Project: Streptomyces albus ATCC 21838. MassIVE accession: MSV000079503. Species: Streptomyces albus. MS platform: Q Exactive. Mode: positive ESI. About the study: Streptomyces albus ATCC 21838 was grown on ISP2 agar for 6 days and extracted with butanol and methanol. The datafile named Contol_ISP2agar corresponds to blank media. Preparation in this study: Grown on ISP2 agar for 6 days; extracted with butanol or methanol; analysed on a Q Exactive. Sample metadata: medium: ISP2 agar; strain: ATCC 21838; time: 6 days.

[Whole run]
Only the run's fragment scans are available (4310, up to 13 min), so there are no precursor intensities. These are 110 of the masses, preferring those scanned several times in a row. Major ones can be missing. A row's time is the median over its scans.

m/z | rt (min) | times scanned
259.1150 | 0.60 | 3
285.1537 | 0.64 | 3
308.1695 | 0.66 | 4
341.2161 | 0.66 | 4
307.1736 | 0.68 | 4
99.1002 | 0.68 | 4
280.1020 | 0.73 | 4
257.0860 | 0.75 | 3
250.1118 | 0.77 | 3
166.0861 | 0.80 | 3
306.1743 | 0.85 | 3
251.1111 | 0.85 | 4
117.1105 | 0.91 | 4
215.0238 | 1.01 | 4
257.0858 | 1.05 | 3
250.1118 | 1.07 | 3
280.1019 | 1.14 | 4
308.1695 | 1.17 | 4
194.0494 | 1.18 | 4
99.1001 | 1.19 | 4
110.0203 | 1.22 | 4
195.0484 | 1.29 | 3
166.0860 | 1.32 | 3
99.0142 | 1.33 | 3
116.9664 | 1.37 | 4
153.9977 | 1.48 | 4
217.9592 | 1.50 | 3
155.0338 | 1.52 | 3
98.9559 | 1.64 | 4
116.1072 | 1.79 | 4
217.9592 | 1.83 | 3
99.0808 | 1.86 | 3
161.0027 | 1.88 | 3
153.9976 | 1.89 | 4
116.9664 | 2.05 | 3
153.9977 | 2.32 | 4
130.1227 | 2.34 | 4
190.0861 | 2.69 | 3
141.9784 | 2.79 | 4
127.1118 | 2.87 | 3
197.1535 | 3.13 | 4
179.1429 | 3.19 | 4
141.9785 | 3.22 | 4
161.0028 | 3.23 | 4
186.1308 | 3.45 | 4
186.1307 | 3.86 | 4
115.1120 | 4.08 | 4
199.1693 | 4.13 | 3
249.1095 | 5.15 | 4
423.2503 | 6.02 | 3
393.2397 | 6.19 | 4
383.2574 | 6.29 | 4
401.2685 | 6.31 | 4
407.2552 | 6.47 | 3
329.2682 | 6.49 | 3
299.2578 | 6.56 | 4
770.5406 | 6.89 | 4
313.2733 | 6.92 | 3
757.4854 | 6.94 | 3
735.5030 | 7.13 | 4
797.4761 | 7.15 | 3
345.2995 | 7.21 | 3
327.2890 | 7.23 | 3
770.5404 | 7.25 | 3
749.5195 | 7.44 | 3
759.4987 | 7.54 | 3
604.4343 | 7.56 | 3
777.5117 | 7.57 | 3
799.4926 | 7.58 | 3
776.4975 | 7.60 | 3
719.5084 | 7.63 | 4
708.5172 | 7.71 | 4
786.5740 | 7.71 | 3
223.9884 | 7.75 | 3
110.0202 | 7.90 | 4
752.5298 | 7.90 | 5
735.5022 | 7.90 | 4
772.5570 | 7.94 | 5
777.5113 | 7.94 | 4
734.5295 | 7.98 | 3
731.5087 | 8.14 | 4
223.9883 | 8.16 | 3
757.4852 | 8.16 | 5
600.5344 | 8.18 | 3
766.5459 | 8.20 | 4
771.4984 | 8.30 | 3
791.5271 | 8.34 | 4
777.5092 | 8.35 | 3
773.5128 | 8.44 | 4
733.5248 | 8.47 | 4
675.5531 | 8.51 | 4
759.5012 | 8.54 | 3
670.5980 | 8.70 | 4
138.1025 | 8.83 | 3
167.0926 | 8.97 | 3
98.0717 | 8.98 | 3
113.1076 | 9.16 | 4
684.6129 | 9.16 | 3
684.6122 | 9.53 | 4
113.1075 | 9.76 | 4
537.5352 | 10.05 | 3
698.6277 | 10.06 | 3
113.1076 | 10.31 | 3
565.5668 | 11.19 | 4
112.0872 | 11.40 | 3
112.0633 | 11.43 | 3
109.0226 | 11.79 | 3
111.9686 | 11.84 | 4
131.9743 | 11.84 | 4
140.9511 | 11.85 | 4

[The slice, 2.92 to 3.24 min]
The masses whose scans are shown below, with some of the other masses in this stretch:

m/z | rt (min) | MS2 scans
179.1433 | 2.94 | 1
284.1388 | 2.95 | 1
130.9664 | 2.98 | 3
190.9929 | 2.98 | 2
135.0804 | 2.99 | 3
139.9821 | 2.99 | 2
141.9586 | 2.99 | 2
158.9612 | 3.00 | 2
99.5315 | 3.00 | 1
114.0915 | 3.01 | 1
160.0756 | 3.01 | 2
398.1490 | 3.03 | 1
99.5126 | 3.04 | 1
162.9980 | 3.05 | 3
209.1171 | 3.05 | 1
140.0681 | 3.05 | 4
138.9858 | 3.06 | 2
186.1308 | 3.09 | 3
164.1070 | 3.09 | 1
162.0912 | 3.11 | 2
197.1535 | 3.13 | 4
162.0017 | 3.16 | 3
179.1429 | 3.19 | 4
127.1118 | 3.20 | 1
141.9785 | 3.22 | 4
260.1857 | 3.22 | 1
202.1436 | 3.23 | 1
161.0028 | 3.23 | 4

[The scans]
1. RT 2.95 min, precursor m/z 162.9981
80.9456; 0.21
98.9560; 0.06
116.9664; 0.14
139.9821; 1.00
Reads as inorganic or metal-containing ion.

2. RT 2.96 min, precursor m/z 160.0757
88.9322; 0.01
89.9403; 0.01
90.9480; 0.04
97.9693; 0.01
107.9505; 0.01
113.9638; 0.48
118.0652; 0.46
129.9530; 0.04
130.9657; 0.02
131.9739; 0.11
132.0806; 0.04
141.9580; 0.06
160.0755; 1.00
Best ion formula, uncertain: C10H10NO+. The call may need more than this one scan.

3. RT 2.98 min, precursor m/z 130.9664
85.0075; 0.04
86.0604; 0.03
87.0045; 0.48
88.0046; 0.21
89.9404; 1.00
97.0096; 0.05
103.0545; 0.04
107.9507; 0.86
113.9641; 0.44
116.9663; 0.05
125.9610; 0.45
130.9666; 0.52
Reads as inorganic or metal-containing ion.

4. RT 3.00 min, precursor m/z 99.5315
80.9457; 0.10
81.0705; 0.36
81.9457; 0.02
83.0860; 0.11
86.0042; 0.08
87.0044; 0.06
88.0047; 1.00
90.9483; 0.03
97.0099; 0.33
No confident match or formula.

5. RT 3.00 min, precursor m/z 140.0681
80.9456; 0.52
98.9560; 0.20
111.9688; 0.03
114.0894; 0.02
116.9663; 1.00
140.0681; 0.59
Reads as inorganic or metal-containing ion.

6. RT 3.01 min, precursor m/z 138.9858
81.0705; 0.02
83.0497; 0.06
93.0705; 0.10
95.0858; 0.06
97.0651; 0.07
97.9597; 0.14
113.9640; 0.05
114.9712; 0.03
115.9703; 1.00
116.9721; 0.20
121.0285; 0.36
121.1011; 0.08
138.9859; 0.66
No confident match or formula.

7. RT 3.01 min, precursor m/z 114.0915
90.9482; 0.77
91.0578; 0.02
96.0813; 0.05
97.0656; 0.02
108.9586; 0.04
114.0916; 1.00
Ion formula C6H12NO+; adduct and structure open.

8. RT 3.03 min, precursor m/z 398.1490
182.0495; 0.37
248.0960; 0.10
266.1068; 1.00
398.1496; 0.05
Likely 2-Methylthioribosyl-trans-zeatin, CSc1nc(NCC=C(C)CO)c2ncn(C3OC(CO)C(O)C3O)c2n1 (C16H23N5O5S, [M+H]+).
Chance of each structure for C16H23N5O5S [M+H]+:
2-Methylthioribosyl-trans-zeatin, CSc1nc(NCC=C(C)CO)c2ncn(C3OC(CO)C(O)C3O)c2n1 0.71
other 0.29

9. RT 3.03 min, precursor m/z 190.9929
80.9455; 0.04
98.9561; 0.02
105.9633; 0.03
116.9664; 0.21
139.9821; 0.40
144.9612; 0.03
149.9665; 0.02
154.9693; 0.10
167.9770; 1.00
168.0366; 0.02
Reads as inorganic or metal-containing ion.

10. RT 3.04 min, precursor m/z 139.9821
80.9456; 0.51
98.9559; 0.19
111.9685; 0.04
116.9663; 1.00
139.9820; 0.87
Reads as inorganic or metal-containing ion.

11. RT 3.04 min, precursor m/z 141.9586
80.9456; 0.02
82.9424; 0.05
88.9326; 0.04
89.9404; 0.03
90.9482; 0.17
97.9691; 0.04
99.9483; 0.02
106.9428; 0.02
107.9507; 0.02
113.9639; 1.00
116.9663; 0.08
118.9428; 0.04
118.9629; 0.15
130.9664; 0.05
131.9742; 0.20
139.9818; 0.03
Reads as inorganic or metal-containing ion.

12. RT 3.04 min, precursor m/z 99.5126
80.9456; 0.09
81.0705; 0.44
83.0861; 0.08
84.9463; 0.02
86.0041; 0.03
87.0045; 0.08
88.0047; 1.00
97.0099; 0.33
Unknown.

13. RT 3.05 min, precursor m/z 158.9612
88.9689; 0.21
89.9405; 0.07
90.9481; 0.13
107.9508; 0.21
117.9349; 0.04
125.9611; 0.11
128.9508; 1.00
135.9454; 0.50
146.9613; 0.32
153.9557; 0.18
Reads as inorganic or metal-containing ion.

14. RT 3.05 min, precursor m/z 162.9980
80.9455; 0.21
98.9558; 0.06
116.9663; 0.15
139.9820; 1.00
Reads as inorganic or metal-containing ion.

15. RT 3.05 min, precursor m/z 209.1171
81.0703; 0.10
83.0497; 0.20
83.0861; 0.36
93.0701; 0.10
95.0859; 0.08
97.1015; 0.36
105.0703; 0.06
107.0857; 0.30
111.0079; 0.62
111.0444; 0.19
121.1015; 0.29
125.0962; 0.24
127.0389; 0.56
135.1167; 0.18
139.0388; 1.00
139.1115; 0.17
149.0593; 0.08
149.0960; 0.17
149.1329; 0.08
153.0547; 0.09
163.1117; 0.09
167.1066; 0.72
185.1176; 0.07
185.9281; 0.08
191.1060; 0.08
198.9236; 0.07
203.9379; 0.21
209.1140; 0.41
Ion formula C12H17O3+; adduct and structure open.
Annotated peaks:
m/z 81.0703 C6H9+ (loss of C6H8O3)
m/z 83.0497 C5H7O+ (loss of C7H10O2)
m/z 83.0861 C6H11+ (loss of C6H6O3)
m/z 93.0701 C7H9+ (loss of C5H8O3)
m/z 95.0859 C7H11+ (loss of C5H6O3)
m/z 97.1015 C7H13+ (loss of C5H4O3)
m/z 105.0703 C8H9+ (loss of C4H8O3)
m/z 107.0857 C8H11+ (loss of C4H6O3)
m/z 111.0079 C5H3O3+ (loss of C7H14)
m/z 111.0444 C6H7O2+ (loss of C6H10O)
m/z 121.1015 C9H13+ (loss of C3H4O3)
m/z 125.0962 C8H13O+ (loss of C4H4O2)
m/z 127.0389 C6H7O3+ (loss of C6H10)
m/z 135.1167 C10H15+ (loss of C2H2O3)
m/z 139.0388 C7H7O3+ (loss of C5H10)
m/z 139.1115 C9H15O+ (loss of C3H2O2)
m/z 149.0593 C9H9O2+ (loss of C3H8O)
m/z 149.0960 C10H13O+ (loss of C2H4O2)
m/z 153.0547 C8H9O3+ (loss of C4H8)
m/z 163.1117 C11H15O+ (loss of CH2O2)
m/z 167.1066 C10H15O2+ (loss of C2H2O)

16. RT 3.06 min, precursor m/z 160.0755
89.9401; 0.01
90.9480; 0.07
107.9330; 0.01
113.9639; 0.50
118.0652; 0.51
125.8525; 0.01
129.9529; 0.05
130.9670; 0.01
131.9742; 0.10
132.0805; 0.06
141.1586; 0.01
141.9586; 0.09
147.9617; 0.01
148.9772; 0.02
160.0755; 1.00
Best ion formula, uncertain: C10H10NO+. The call may need more than this one scan.

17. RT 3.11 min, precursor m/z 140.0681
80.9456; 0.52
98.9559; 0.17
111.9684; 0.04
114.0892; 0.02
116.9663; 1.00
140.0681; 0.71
Reads as inorganic or metal-containing ion.

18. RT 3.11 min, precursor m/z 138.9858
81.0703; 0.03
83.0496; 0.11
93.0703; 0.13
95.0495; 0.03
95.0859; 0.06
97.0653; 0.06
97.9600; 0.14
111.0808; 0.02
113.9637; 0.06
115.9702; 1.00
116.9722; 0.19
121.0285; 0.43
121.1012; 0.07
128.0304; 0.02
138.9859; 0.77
No annotation.

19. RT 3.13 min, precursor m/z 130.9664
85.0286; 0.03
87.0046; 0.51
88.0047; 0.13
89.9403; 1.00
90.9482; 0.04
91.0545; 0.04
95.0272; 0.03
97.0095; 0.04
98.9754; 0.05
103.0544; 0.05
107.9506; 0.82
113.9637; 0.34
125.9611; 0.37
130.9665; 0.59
Reads as inorganic or metal-containing ion.

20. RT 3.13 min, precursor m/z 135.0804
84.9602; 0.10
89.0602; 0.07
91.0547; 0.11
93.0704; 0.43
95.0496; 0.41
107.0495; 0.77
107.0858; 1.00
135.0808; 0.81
Ion formula C9H11O+; adduct and structure open. Likely class: Phenol ethers.
Annotated peaks:
m/z 91.0547 C7H7+ (loss of C2H4O)
m/z 93.0704 C7H9+ (loss of C2H2O)
m/z 95.0496 C6H7O+ (loss of C3H4)
m/z 107.0495 C7H7O+ (loss of C2H4)
m/z 107.0858 C8H11+ (loss of CO)
m/z 135.0808 C9H11O+ (precursor)

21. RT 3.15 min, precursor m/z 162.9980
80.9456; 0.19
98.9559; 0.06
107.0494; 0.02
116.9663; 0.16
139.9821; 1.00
Reads as inorganic or metal-containing ion.

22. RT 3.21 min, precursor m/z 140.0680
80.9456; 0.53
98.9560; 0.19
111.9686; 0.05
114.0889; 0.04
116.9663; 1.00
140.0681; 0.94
Reads as inorganic or metal-containing ion.

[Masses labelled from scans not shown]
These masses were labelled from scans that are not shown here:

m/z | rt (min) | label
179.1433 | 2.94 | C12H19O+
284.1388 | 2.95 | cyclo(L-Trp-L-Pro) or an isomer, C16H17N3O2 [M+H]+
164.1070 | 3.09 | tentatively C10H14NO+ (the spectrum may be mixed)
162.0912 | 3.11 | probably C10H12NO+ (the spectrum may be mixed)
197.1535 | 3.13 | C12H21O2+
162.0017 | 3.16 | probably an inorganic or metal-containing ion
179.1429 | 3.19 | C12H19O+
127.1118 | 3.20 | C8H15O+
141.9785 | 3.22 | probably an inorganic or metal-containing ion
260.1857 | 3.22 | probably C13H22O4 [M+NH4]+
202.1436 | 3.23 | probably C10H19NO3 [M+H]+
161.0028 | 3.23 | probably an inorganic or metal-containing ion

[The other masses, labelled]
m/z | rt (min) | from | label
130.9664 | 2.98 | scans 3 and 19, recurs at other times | probably an inorganic or metal-containing ion (perhaps background, or a peak's tail)
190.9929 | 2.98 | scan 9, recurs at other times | probably an inorganic or metal-containing ion (perhaps background, or a peak's tail)
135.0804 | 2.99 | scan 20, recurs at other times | C9H11O+ (perhaps background, or a peak's tail)
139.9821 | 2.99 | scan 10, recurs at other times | probably an inorganic or metal-containing ion (perhaps background, or a peak's tail)
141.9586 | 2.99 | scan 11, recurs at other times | probably an inorganic or metal-containing ion (perhaps background, or a peak's tail)
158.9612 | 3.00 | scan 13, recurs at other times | probably an inorganic or metal-containing ion (perhaps background, or a peak's tail)
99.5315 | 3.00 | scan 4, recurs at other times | unlabelled (perhaps background, or a peak's tail)
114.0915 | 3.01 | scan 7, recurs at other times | probably C6H12NO+ (perhaps background, or a peak's tail)
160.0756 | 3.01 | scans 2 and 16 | tentatively C10H10NO+
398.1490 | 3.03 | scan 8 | likely 2-Methylthioribosyl-trans-zeatin, C16H23N5O5S [M+H]+
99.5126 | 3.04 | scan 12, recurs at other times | unlabelled (perhaps background, or a peak's tail)
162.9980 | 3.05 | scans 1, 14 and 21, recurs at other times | probably an inorganic or metal-containing ion (perhaps background, or a peak's tail)
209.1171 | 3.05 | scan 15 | C12H17O3+
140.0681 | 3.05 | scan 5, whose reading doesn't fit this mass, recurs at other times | unlabelled (perhaps background, or a peak's tail)
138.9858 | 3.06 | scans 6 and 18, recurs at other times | unlabelled (perhaps background, or a peak's tail)
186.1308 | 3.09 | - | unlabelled